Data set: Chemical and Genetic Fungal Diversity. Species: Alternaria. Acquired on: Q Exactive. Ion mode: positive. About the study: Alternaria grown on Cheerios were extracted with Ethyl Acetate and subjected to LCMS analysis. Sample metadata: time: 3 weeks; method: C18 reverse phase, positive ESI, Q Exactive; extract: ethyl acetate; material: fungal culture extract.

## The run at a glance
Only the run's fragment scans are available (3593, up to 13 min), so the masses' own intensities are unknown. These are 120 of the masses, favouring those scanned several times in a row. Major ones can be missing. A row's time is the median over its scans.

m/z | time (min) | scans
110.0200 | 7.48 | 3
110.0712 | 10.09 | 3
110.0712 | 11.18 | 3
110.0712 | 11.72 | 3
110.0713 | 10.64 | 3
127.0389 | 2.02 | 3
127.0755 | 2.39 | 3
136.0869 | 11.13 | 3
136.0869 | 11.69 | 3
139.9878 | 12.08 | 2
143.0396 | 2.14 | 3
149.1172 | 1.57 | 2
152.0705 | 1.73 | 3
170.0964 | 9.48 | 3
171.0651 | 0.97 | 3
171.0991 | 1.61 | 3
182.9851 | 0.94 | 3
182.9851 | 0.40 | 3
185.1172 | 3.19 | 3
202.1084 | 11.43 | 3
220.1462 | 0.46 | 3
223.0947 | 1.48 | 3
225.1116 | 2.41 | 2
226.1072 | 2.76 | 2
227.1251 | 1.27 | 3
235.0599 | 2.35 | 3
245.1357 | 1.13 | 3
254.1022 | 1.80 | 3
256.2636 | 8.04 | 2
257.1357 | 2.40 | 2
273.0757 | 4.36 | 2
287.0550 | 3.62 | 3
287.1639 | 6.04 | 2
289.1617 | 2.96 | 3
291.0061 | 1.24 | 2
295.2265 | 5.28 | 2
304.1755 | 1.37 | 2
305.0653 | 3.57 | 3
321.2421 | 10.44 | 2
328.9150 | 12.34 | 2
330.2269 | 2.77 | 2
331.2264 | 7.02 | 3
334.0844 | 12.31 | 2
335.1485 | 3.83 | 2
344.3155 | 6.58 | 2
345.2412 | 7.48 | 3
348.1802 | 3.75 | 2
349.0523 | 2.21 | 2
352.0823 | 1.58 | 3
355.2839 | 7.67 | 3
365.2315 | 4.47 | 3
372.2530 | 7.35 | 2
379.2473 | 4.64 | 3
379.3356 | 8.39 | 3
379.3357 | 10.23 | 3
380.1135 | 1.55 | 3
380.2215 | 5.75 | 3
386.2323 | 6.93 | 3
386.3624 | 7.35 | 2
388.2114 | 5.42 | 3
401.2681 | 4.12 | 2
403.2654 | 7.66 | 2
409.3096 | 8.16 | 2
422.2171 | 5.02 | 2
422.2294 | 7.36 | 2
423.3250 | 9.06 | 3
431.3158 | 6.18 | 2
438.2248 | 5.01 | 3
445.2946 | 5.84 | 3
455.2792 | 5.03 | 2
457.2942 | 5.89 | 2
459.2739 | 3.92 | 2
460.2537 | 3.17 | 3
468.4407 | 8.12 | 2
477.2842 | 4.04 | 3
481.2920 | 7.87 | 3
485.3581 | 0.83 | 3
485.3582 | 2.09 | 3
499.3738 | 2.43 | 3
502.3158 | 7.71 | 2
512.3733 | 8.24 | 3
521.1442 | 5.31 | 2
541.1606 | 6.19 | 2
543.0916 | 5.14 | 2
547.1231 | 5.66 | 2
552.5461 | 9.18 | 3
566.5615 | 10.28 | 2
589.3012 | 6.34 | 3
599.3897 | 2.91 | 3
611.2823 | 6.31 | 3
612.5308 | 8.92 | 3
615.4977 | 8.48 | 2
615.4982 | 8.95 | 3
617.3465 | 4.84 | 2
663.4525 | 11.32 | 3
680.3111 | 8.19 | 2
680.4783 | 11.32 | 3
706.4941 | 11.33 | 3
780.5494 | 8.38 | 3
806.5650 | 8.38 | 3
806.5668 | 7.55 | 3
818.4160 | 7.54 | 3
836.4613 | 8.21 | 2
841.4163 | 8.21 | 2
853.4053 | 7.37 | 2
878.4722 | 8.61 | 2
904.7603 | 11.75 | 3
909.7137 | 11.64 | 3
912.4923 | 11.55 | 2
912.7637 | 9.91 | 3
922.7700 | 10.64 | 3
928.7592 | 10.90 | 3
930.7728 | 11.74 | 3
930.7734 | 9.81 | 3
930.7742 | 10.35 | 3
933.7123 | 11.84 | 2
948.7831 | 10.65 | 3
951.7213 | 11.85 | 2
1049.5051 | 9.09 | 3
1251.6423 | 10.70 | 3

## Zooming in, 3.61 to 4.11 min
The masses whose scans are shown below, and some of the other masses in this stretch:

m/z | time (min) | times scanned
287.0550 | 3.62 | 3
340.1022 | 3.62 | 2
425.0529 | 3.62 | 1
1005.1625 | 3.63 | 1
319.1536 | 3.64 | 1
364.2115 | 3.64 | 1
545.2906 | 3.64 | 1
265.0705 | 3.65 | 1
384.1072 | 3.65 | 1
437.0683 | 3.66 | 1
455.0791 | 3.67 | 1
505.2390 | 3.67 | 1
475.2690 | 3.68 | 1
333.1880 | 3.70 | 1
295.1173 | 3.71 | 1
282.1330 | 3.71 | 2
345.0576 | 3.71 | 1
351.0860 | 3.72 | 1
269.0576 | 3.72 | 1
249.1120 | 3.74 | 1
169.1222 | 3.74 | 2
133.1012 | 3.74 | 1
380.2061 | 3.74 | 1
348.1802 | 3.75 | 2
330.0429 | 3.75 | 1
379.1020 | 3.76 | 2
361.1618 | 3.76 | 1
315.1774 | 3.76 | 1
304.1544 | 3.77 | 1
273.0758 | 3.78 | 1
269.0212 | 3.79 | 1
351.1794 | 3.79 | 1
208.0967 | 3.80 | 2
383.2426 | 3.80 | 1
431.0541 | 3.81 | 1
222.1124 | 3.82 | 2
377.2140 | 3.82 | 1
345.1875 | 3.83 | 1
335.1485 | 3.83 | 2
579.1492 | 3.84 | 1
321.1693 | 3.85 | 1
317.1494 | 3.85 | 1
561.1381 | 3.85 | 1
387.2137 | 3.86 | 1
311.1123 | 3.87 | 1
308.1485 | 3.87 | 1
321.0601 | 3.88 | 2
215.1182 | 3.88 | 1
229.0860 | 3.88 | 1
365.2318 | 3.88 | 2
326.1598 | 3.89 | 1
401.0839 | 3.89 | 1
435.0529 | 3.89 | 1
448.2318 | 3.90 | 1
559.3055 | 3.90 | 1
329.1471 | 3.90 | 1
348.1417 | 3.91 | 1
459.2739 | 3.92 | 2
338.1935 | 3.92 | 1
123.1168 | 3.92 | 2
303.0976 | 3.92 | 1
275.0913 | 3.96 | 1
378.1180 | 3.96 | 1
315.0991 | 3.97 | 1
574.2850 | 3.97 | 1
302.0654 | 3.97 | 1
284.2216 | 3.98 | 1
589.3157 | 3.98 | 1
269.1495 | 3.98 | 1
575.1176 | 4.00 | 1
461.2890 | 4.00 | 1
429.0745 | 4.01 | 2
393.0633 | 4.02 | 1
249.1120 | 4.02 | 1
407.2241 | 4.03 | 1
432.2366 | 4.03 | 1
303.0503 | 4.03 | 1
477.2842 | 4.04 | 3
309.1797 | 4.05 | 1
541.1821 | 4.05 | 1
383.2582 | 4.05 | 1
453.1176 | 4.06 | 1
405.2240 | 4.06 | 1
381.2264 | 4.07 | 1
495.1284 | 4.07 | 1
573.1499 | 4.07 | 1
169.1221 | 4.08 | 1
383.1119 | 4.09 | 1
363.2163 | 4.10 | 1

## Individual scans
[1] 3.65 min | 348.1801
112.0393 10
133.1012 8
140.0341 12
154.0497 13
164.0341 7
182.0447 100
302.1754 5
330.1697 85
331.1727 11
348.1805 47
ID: Ion C19H26NO5+, likely [M+H]+ of C19H25NO5; structure open. (p = 0.99).
Peak assignments:
- 348.1805: C19H26NO5+ precursor
- 330.1697: C19H24NO4+ (loss of H2O)
- 302.1754: C18H24NO3+ (loss of CH2O2)
- 182.0447: C8H8NO4+
- 164.0341: C8H6NO3+
- 154.0497: C7H8NO3+
- 140.0341: C6H6NO3+
- 133.1012: C10H13+
- 112.0393: C5H6NO2+

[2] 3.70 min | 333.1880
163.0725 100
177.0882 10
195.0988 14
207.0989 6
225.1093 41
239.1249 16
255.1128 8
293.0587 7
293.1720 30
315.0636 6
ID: Ion C12H25N6O5+, likely [M+H]+ of C12H24N6O5; structure open. (p = 0.93).
Chance of each structure for C12H24N6O5 [M+H]+:
- 0.47 COCN(COC)c1nc(NCO)nc(N(COC)COC)n1
- 0.30 COCNc1nc(N(CO)COC)nc(N(COC)COC)n1
- 0.23 not listed
Peak assignments:
- 239.1249: C9H15N6O2+
- 177.0882: C7H9N6+
- 163.0725: C6H7N6+

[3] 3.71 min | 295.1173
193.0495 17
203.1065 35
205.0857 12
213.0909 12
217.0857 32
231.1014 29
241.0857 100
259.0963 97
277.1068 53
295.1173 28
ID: Composition C15H19O6+; not identified further. (p = 1.00).
Peak assignments:
- 295.1173: C15H19O6+ precursor
- 277.1068: C15H17O5+ (loss of H2O)
- 259.0963: C15H15O4+ (loss of 2 H2O)
- 241.0857: C15H13O3+ (loss of 3 H2O)
- 231.1014: C14H15O3+ (loss of CH2O2 + H2O)
- 217.0857: C13H13O3+ (loss of C2H6O3)
- 213.0909: C14H13O2+
- 205.0857: C12H13O3+ (loss of C3H6O3)
- 203.1065: C13H15O2+ (loss of C2H4O4)
- 193.0495: C10H9O4+

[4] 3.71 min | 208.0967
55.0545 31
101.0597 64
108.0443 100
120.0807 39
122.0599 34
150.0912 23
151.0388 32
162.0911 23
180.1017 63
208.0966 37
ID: Composition C11H14NO3+; not identified further. (p = 0.99).
Chance of each structure:
- 0.06 5-[2-formyl-5-(hydroxymethyl)pyrrol-1-yl]pentanoic acid, O=Cc1ccc(CO)n1CCCCC(=O)O as [M+H-H2O]+ (in silico)
- 0.06 CC(C)C1C(=O)OCc2ccc(C=O)n21 as [M+H]+
- 0.03 CC(CC(=O)O)Cn1c(C=O)ccc1CO as [M+H-H2O]+ (in silico)
- 0.85 not listed
Peak assignments:
- 208.0966: C11H14NO3+ precursor
- 180.1017: C10H14NO2+ (loss of CO)
- 162.0911: C10H12NO+ (loss of CH2O2)
- 151.0388: C8H7O3+ (loss of C3H7N)
- 150.0912: C9H12NO+ (loss of C2H2O2)
- 122.0599: C7H8NO+ (loss of C4H6O2)
- 120.0807: C8H10N+ (loss of C3H4O3)
- 108.0443: C6H6NO+
- 101.0597: C5H9O2+
- 55.0545: C4H7+

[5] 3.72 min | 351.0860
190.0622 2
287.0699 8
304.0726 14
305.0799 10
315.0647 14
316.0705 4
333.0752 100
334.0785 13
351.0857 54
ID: Composition C20H15O6+; not identified further. (p = 1.00).
Peak assignments:
- 351.0857: C20H15O6+ precursor
- 333.0752: C20H13O5+ (loss of H2O)
- 315.0647: C20H11O4+ (loss of 2 H2O)
- 305.0799: C19H13O4+ (loss of CH2O2)
- 304.0726: C19H12O4+•
- 287.0699: C19H11O3+ (loss of CH2O2 + H2O)

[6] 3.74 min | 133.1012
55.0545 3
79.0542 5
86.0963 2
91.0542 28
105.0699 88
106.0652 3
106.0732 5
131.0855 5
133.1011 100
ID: Composition C10H13+; not identified further. (p = 1.00).
Peak assignments:
- 133.1011: C10H13+ precursor
- 105.0699: C8H9+ (loss of C2H4)
- 91.0542: C7H7+ (loss of C3H6)
- 79.0542: C6H7+ (loss of C4H6)

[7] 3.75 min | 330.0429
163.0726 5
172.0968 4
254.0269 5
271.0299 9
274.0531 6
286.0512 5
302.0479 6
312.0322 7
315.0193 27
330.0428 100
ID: Ion C16H12NO5S+, likely [M+H]+ of C16H11NO5S; structure open. (p = 0.96).
Peak assignments:
- 330.0428: C16H12NO5S+ precursor
- 315.0193: C15H9NO5S+•
- 312.0322: C16H10NO4S+ (loss of H2O)
- 302.0479: C15H12NO4S+ (loss of CO)
- 274.0531: C14H12NO3S+ (loss of C2O2)
- 271.0299: C14H9NO3S+•
- 254.0269: C14H8NO2S+ (loss of C2H4O3)

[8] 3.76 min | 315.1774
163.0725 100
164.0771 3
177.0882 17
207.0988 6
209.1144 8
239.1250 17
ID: Elutes with scan 2, and the two masses fit one molecule, C12H24N6O5, as [M+H]+ there and [M+H-H2O]+ here. That would make the ion C12H23N6O4+.
Peak assignments:
- 239.1250: C9H15N6O2+ (loss of C3H8O2)
- 209.1144: C8H13N6O+
- 163.0725: C6H7N6+

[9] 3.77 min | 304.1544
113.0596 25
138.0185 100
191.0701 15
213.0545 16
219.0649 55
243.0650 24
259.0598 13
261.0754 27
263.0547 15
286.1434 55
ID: Ion C17H22NO4+, likely [M+H]+ of C17H21NO4; structure open. This scan alone may not settle the call. (p = 0.73).
Peak assignments:
- 286.1434: C17H20NO3+ (loss of H2O)
- 219.0649: C12H11O4+ (loss of C5H11N)
- 191.0701: C11H11O3+
- 138.0185: C6H4NO3+
- 113.0596: C6H9O2+

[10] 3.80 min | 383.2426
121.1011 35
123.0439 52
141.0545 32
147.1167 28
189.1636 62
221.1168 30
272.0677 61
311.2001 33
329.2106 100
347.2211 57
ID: Ion C21H35O6+, likely [M+H]+ of C21H34O6; structure open. (p = 0.99). Likely class: Prenol lipids.
Peak assignments:
- 347.2211: C21H31O4+ (loss of 2 H2O)
- 329.2106: C21H29O3+ (loss of 3 H2O)
- 311.2001: C21H27O2+
- 221.1168: C13H17O3+
- 189.1636: C14H21+
- 147.1167: C11H15+
- 141.0545: C7H9O3+
- 123.0439: C7H7O2+
- 121.1011: C9H13+

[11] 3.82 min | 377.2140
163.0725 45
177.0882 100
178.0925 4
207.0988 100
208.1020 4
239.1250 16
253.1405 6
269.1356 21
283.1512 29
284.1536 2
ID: [M+H]+ of C14H28N6O6; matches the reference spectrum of COCN(CO)c1nc(N(COC)COC)nc(N(COC)COC)n1.
Peak assignments:
- 283.1512: C11H19N6O3+
- 207.0988: C8H11N6O+
- 177.0882: C7H9N6+
- 163.0725: C6H7N6+

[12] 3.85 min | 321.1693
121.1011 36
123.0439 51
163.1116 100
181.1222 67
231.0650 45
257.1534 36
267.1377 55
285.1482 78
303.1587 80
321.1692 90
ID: Ion C18H25O5+, likely [M+H]+ of C18H24O5; structure open. (p = 0.97).
Chance of each structure for C18H24O5 [M+H]+:
- 0.04 CC12CCC3C(CCC4(O)C(O)C(=O)C=CC34O)C1CCC2=O
- 0.03 Tricycloalternarene L, CC(CCC(=O)O)C1=CCC2(C)OC3=C(CC12)C(=O)CCC3O
- 0.03 Tricycloalternarene a, CC(CCC(=O)O)C1=CCC2(C)OC3=C(CC12)C(=O)C(O)CC3
- 0.90 not listed
Peak assignments:
- 321.1692: C18H25O5+ precursor
- 303.1587: C18H23O4+ (loss of H2O)
- 285.1482: C18H21O3+ (loss of 2 H2O)
- 267.1377: C18H19O2+ (loss of 3 H2O)
- 257.1534: C17H21O2+ (loss of CH2O2 + H2O)
- 181.1222: C11H17O2+
- 163.1116: C11H15O+
- 123.0439: C7H7O2+
- 121.1011: C9H13+

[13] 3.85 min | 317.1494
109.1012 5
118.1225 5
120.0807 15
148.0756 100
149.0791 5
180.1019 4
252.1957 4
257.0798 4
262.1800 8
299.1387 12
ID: Ion formula probably C17H21N2O4+. (p = 0.81).
Peak assignments:
- 299.1387: C17H19N2O3+ (loss of H2O)
- 257.0798: C15H13O4+ (loss of C2H8N2)
- 180.1019: C10H14NO2+
- 148.0756: C9H10NO+
- 120.0807: C8H10N+
- 109.1012: C8H13+

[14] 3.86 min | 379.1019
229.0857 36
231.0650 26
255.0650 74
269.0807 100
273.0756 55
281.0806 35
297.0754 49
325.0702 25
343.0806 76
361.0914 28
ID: Ion C18H19O9+, likely [M+H]+ of C18H18O9; structure open. (p = 0.99).
Chance of each structure for C18H18O9 [M+H]+:
- 0.38 Alternatain C, COc1cc(O)c2c(c1)C1=CC3OC(O)(C(=O)O)CC3(O)CC1(C)OC2=O
- 0.62 not listed
Peak assignments:
- 361.0914: C18H17O8+ (loss of H2O)
- 343.0806: C18H15O7+ (loss of 2 H2O)
- 325.0702: C18H13O6+ (loss of 3 H2O)
- 297.0754: C17H13O5+
- 281.0806: C17H13O4+
- 273.0756: C15H13O5+
- 269.0807: C16H13O4+
- 255.0650: C15H11O4+
- 231.0650: C13H11O4+
- 229.0857: C14H13O3+

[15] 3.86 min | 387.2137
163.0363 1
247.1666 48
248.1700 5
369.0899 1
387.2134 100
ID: Ion C21H32NaO5+, likely [M+Na]+ of C21H32O5; structure open. (p = 0.98).
Chance of each structure for C21H32O5 [M+Na]+:
- 0.22 Talarolutin B, CC1CC(=O)C2=C(O1)OC1(C)CCC3C(C)(C)C(O)CC(O)C3(C)C1C2
- 0.11 Tricycloalternarene 6a, CC(CCC(O)C(C)(C)O)C1=CCC2(C)OC3=C(CC12)C(=O)CCC3O
- 0.11 Tricycloalternarene E, CC(CO)CCCC(C)C1=CCC2(C)OC3=C(CC12O)C(=O)C(O)CC3
- 0.08 Tricycloalternarene 6b, CC(CCC(O)C(C)(C)O)C1=CCC2(C)OC3=C(CC12)C(=O)C(O)CC3
- 0.48 not listed
Peak assignments:
- 387.2134: C21H32NaO5+ precursor
- 247.1666: C14H24NaO2+

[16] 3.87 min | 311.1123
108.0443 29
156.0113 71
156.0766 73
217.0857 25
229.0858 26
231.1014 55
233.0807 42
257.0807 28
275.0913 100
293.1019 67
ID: Ion C15H19O7+, likely [M+H]+ of C15H18O7; structure open. (p = 0.95).
Peak assignments:
- 293.1019: C15H17O6+ (loss of H2O)
- 275.0913: C15H15O5+ (loss of 2 H2O)
- 257.0807: C15H13O4+ (loss of 3 H2O)
- 233.0807: C13H13O4+ (loss of C2H6O3)
- 231.1014: C14H15O3+ (loss of CH4O4)
- 229.0858: C14H13O3+
- 217.0857: C13H13O3+ (loss of C2H6O4)

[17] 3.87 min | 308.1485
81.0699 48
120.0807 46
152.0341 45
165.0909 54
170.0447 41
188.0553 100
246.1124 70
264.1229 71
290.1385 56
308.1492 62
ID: Composition C16H22NO5+; not identified further. (p = 0.98).
Peak assignments:
- 308.1492: C16H22NO5+ precursor
- 290.1385: C16H20NO4+ (loss of H2O)
- 264.1229: C14H18NO4+ (loss of C2H4O)
- 246.1124: C14H16NO3+ (loss of C2H6O2)
- 188.0553: C7H10NO5+
- 170.0447: C7H8NO4+
- 165.0909: C10H13O2+
- 152.0341: C7H6NO3+
- 120.0807: C8H10N+
- 81.0699: C6H9+

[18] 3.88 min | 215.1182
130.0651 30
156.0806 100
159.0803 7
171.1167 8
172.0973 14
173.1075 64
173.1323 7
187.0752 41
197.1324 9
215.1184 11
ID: Ion C13H15N2O+, likely [M+H]+ of C13H14N2O; structure open. (p = 0.90).
Peak assignments:
- 215.1184: C13H15N2O+ precursor
- 173.1075: C11H13N2+ (loss of C2H2O)
- 159.0803: C11H11O+ (loss of C2H4N2)
- 156.0806: C11H10N+ (loss of C2H5NO)
- 130.0651: C9H8N+ (loss of C4H7NO)

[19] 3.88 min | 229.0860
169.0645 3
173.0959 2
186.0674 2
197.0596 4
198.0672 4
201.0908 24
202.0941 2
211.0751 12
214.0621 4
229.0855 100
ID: Composition C14H13O3+; not identified further. (p = 1.00).
Peak assignments:
- 229.0855: C14H13O3+ precursor
- 214.0621: C13H10O3+•
- 211.0751: C14H11O2+ (loss of H2O)
- 201.0908: C13H13O2+ (loss of CO)
- 198.0672: C13H10O2+•
- 197.0596: C13H9O2+ (loss of CH4O)
- 173.0959: C12H13O+ (loss of C2O2)
- 169.0645: C12H9O+ (loss of C2H4O2)

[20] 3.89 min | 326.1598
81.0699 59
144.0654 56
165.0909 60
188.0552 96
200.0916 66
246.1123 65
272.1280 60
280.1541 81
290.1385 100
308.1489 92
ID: Ion C16H24NO6+, likely [M+H]+ of C16H23NO6; structure open. (p = 0.98).
Peak assignments:
- 308.1489: C16H22NO5+ (loss of H2O)
- 290.1385: C16H20NO4+ (loss of 2 H2O)
- 280.1541: C15H22NO4+ (loss of CH2O2)
- 272.1280: C16H18NO3+ (loss of 3 H2O)
- 246.1123: C14H16NO3+
- 200.0916: C9H14NO4+
- 188.0552: C7H10NO5+
- 165.0909: C10H13O2+
- 144.0654: C6H10NO3+
- 81.0699: C6H9+

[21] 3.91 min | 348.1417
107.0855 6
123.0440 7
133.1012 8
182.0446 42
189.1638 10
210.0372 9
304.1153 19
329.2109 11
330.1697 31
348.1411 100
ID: Comes out with scan 20, and the two masses fit one molecule, C16H23NO6, as [M+H]+ there and [M+Na]+ here. That would make the ion C16H23NNaO6+.
Peak assignments:
- 348.1411: C16H23NNaO6+ precursor
- 304.1153: C14H19NNaO5+ (loss of C2H4O)
- 210.0372: C7H9NNaO5+
- 189.1638: C14H21+
- 182.0446: C8H8NO4+
- 133.1012: C10H13+
- 123.0440: C7H7O2+
- 107.0855: C8H11+

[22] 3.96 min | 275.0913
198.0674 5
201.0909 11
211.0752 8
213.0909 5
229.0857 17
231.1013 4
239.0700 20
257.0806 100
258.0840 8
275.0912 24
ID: Composition C15H15O5+; not identified further. (p = 1.00). Likely class: Benzopyrans.
Peak assignments:
- 275.0912: C15H15O5+ precursor
- 257.0806: C15H13O4+ (loss of H2O)
- 239.0700: C15H11O3+ (loss of 2 H2O)
- 229.0857: C14H13O3+ (loss of CH2O2)
- 213.0909: C14H13O2+ (loss of CH2O3)
- 211.0752: C14H11O2+ (loss of CH2O2 + H2O)
- 201.0909: C13H13O2+ (loss of C2H2O3)

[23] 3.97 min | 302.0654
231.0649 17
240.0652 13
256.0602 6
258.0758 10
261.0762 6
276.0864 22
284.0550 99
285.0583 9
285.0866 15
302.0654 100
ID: Ion C15H12NO6+, likely [M+H]+ of C15H11NO6; structure open. (p = 0.94).
Peak assignments:
- 302.0654: C15H12NO6+ precursor
- 284.0550: C15H10NO5+ (loss of H2O)
- 258.0758: C14H12NO4+ (loss of CO2)
- 256.0602: C14H10NO4+ (loss of CH2O2)
- 240.0652: C14H10NO3+ (loss of CH2O3)
- 231.0649: C13H11O4+ (loss of C2HNO2)

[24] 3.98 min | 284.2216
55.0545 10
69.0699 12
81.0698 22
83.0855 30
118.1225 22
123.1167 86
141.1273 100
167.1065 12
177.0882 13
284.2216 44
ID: Ion C16H30NO3+, likely [M+H]+ of C16H29NO3; structure open. (p = 0.84).
Peak assignments:
- 284.2216: C16H30NO3+ precursor
- 167.1065: C10H15O2+
- 141.1273: C9H17O+
- 123.1167: C9H15+
- 118.1225: C6H16NO+
- 83.0855: C6H11+
- 81.0698: C6H9+
- 69.0699: C5H9+
- 55.0545: C4H7+

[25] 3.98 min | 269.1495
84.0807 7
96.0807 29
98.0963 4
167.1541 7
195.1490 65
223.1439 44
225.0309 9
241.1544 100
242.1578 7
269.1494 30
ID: Composition C13H21N2O4+; not identified further. (p = 0.97).
Peak assignments:
- 269.1494: C13H21N2O4+ precursor
- 241.1544: C12H21N2O3+ (loss of CO)
- 223.1439: C12H19N2O2+ (loss of CH2O2)
- 195.1490: C11H19N2O+ (loss of C2H2O3)
- 167.1541: C10H19N2+
- 98.0963: C6H12N+
- 96.0807: C6H10N+
- 84.0807: C5H10N+

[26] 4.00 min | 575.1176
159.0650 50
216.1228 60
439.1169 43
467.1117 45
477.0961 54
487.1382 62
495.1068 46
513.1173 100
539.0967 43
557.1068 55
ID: Ion C30H23O12+, likely [M+H]+ of C30H22O12; structure open. (p = 0.81).
Peak assignments:
- 557.1068: C30H21O11+ (loss of H2O)
- 539.0967: C30H19O10+ (loss of 2 H2O)
- 513.1173: C29H21O9+ (loss of CH2O3)
- 495.1068: C29H19O8+ (loss of CH4O4)
- 487.1382: C28H23O8+ (loss of C2O4)
- 477.0961: C29H17O7+
- 467.1117: C28H19O7+
- 439.1169: C27H19O6+
- 159.0650: C7H11O4+

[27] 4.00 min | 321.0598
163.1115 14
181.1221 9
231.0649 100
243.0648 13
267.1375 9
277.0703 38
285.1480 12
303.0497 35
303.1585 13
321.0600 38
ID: Tentatively alternarian acid, COc1cc(O)c(C(=O)O)c(-c2c(C)cc(C(=O)O)oc2=O)c1 or a related isomer (C15H12O8, [M+H]+). (p = 0.54).
Chance of each structure for C15H12O8 [M+H]+:
- 0.10 alternarian acid, COc1cc(O)c(C(=O)O)c(-c2c(C)cc(C(=O)O)oc2=O)c1
- 0.05 Alternatain B, COc1cc(O)c(C(=O)O)c(-c2cc(=O)oc(C(=O)O)c2C)c1
- 0.85 not listed
Peak assignments:
- 321.0600: C15H13O8+ precursor
- 303.0497: C15H11O7+ (loss of H2O)
- 277.0703: C14H13O6+ (loss of CO2)
- 243.0648: C14H11O4+ (loss of CH2O4)
- 231.0649: C13H11O4+ (loss of C2H2O4)

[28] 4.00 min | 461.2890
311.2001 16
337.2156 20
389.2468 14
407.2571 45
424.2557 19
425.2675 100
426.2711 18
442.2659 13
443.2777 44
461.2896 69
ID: Composition C27H41O6+; not identified further. This scan alone may not settle the call. (p = 0.97).
Peak assignments:
- 461.2896: C27H41O6+ precursor
- 443.2777: C27H39O5+ (loss of H2O)
- 425.2675: C27H37O4+ (loss of 2 H2O)
- 407.2571: C27H35O3+ (loss of 3 H2O)
- 389.2468: C27H33O2+
- 311.2001: C21H27O2+

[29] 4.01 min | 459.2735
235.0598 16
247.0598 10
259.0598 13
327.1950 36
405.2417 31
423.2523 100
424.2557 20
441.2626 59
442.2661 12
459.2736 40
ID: Composition C27H39O6+; not identified further. (p = 1.00).
Peak assignments:
- 459.2736: C27H39O6+ precursor
- 441.2626: C27H37O5+ (loss of H2O)
- 423.2523: C27H35O4+ (loss of 2 H2O)
- 405.2417: C27H33O3+ (loss of 3 H2O)
- 327.1950: C21H27O3+
- 259.0598: C14H11O5+
- 247.0598: C13H11O5+
- 235.0598: C12H11O5+

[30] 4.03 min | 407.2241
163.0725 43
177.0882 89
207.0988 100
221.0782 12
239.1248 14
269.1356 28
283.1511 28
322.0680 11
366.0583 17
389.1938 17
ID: Ion C15H31N6O7+, likely [M+H]+ of C15H30N6O7; structure open. (p = 0.73).
Chance of each structure for C15H30N6O7 [M+H]+:
- 0.49 COCOCN(COC)c1nc(N(CO)COC)nc(N(COC)COC)n1
- 0.51 not listed
Peak assignments:
- 221.0782: C8H9N6O2+
- 207.0988: C8H11N6O+
- 177.0882: C7H9N6+
- 163.0725: C6H7N6+

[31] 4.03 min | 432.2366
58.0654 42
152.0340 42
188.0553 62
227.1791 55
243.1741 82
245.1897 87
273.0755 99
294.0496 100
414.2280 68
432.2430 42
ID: Ion formula probably C24H34NO6+. (p = 0.63).
Peak assignments:
- 414.2280: C24H32NO5+ (loss of H2O)
- 273.0755: C15H13O5+
- 245.1897: C17H25O+
- 243.1741: C17H23O+
- 227.1791: C17H23+
- 188.0553: C7H10NO5+
- 152.0340: C7H6NO3+
- 58.0654: C3H8N+

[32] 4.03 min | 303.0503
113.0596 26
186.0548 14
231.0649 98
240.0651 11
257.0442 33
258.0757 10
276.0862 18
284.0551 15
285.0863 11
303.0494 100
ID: Composition C15H11O7+; not identified further. (p = 1.00).
Peak assignments:
- 303.0494: C15H11O7+ precursor
- 257.0442: C14H9O5+ (loss of CH2O2)
- 231.0649: C13H11O4+ (loss of C2O3)

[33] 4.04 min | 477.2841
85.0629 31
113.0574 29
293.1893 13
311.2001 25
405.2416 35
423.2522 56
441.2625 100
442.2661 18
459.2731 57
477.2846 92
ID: Composition C27H41O7+; not identified further. (p = 1.00).
Peak assignments:
- 477.2846: C27H41O7+ precursor
- 459.2731: C27H39O6+ (loss of H2O)
- 441.2625: C27H37O5+ (loss of 2 H2O)
- 423.2522: C27H35O4+ (loss of 3 H2O)
- 405.2416: C27H33O3+
- 311.2001: C21H27O2+

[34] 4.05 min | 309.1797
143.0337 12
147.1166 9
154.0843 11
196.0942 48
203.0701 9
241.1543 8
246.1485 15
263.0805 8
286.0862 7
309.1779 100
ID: Small ions: 147.1166 C11H15+, 143.0337 C6H7O4+.

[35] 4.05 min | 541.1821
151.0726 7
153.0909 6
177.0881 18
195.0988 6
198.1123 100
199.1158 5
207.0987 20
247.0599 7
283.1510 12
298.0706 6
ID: Small ions: 153.0909 C9H13O2+.

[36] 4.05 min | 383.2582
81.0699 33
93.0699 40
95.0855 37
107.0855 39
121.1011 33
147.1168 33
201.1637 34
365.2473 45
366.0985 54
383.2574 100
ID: Neutral losses: H2O to 365.2473. Small ions: 147.1168 C11H15+, 121.1011 C9H13+, 107.0855 C8H11+, 95.0855 C7H11+, 93.0699 C7H9+, 81.0699 C6H9+.

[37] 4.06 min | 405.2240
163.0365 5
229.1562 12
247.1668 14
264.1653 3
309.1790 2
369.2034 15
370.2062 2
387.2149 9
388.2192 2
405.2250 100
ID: Ion C21H34NaO6+, likely [M+Na]+ of C21H34O6; structure open. (p = 0.74).
Peak assignments:
- 405.2250: C21H34NaO6+ precursor
- 387.2149: C21H32NaO5+ (loss of H2O)
- 247.1668: C14H24NaO2+
- 229.1562: C14H22NaO+
- 163.0365: C7H8NaO3+

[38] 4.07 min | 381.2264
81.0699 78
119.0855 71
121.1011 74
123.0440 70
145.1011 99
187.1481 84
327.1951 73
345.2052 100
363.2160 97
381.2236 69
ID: Composition C21H33O6+; not identified further. (p = 1.00). Likely class: Prenol lipids.
Peak assignments:
- 381.2236: C21H33O6+ precursor
- 363.2160: C21H31O5+ (loss of H2O)
- 345.2052: C21H29O4+ (loss of 2 H2O)
- 327.1951: C21H27O3+ (loss of 3 H2O)
- 187.1481: C14H19+
- 145.1011: C11H13+
- 123.0440: C7H7O2+
- 121.1011: C9H13+
- 119.0855: C9H11+
- 81.0699: C6H9+

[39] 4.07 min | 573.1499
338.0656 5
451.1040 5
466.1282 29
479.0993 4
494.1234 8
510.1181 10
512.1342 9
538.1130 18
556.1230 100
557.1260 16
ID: Ion C30H25N2O10+, likely [M+NH4]+ of C30H21NO10; structure open. (p = 0.96).
Peak assignments:
- 556.1230: C30H22NO10+ (loss of NH3)
- 538.1130: C30H20NO9+ (loss of H2O + NH3)
- 512.1342: C29H22NO8+ (loss of CH3NO2)
- 510.1181: C29H20NO8+ (loss of CH5NO2)
- 494.1234: C29H20NO7+ (loss of CH5NO3)
- 466.1282: C28H20NO6+
- 338.0656: C18H12NO6+

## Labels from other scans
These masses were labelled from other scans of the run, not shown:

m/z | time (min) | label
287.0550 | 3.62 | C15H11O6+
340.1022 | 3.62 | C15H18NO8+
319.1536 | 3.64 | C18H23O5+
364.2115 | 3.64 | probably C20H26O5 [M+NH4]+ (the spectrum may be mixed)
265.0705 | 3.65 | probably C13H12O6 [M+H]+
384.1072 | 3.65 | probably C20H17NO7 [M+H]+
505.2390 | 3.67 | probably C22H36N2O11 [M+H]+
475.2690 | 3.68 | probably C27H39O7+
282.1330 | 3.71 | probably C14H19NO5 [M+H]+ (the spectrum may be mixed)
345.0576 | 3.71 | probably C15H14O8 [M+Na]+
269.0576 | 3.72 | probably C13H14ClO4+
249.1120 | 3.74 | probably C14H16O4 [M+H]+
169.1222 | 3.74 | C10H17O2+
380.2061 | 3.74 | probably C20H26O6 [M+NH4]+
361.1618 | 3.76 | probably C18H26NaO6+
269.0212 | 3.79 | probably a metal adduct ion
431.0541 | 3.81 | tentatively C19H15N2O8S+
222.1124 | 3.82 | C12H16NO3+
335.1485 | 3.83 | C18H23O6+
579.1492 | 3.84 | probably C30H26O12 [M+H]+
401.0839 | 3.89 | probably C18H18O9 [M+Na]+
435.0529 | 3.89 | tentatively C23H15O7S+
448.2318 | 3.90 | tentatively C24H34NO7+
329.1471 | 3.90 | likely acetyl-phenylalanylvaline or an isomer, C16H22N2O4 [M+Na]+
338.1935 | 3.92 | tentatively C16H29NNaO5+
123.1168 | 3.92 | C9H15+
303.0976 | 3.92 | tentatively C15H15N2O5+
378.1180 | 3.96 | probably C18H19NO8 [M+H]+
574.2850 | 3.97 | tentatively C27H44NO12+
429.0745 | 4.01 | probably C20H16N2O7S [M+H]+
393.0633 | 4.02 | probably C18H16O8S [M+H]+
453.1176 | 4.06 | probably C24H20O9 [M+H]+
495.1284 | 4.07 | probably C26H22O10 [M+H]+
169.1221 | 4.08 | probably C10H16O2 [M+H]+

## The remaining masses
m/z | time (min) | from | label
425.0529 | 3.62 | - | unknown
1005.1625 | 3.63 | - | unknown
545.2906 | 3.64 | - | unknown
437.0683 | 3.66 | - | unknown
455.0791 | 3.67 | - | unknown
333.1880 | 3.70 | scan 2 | probably C12H24N6O5 [M+H]+
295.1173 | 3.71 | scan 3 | C15H19O6+
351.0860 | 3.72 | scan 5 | C20H15O6+
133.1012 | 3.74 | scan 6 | C10H13+
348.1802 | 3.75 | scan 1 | probably C19H25NO5 [M+H]+
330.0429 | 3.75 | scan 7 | probably C16H11NO5S [M+H]+
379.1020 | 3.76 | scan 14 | probably C18H18O9 [M+H]+
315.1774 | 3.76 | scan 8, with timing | probably [M+H-H2O]+ of the molecule that gives 333.1880 (C12H24N6O5)
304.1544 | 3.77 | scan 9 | probably C17H21NO4 [M+H]+
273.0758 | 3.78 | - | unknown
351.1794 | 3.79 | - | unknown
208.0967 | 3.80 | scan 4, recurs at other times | C11H14NO3+ (perhaps background, or a peak's tail)
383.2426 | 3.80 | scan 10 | probably C21H34O6 [M+H]+
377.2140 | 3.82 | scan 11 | putatively COCN(CO)c1nc(N(COC)COC)nc(N(COC)COC)n1, C14H28N6O6 [M+H]+, usually a lab contaminant
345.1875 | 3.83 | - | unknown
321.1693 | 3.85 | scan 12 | probably C18H24O5 [M+H]+
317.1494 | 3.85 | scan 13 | tentatively C17H21N2O4+
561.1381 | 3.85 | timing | probably [M+H-H2O]+ of the molecule that gives 579.1492 (C30H26O12)
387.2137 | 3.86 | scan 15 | probably C21H32O5 [M+Na]+
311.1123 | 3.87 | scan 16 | probably C15H18O7 [M+H]+
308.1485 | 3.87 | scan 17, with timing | probably [M+H-H2O]+ of the molecule that gives 326.1598 (C16H23NO6)
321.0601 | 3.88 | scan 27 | tentatively alternarian acid or an isomer, C15H12O8 [M+H]+
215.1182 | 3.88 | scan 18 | probably C13H14N2O [M+H]+
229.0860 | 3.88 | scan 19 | C14H13O3+
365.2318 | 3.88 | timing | probably [M+H-H2O]+ of the molecule that gives 383.2426 (C21H34O6)
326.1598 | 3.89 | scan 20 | probably C16H23NO6 [M+H]+
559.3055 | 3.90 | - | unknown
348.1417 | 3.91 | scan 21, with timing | probably [M+Na]+ of the molecule that gives 326.1598 (C16H23NO6)
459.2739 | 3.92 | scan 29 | C27H39O6+
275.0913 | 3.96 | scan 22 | C15H15O5+
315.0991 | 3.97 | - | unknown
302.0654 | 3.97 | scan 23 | probably C15H11NO6 [M+H]+
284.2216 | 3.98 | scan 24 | probably C16H29NO3 [M+H]+
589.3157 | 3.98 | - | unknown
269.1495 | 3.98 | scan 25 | C13H21N2O4+
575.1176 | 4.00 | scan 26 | probably C30H22O12 [M+H]+
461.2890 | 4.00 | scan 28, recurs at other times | probably C27H41O6+ (perhaps background, or a peak's tail)
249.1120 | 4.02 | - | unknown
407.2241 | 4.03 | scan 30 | probably C15H30N6O7 [M+H]+
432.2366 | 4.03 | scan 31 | tentatively C24H34NO6+
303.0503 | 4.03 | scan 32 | C15H11O7+
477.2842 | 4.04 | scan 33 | C27H41O7+
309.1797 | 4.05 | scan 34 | unknown
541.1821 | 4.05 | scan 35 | unknown
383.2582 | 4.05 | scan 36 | unknown
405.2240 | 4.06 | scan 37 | probably C21H34O6 [M+Na]+
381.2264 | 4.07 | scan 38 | C21H33O6+
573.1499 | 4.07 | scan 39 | probably C30H21NO10 [M+NH4]+
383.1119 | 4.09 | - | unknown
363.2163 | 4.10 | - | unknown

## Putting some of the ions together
- At 3.70 min, 2 masses probably come from one molecule, C12H24N6O5: 333.1880 [M+H]+ and 315.1774 [M+H-H2O]+.
- At 3.80 min, 2 masses probably come from one molecule, C21H34O6: 383.2426 [M+H]+ and 365.2318 [M+H-H2O]+.
- At 3.84 min, 2 masses probably come from one molecule, C30H26O12: 579.1492 [M+H]+ and 561.1381 [M+H-H2O]+.
- At 3.89 min, 3 masses probably come from one molecule, C16H23NO6: 326.1598 [M+H]+, 348.1417 [M+Na]+ and 308.1485 [M+H-H2O]+.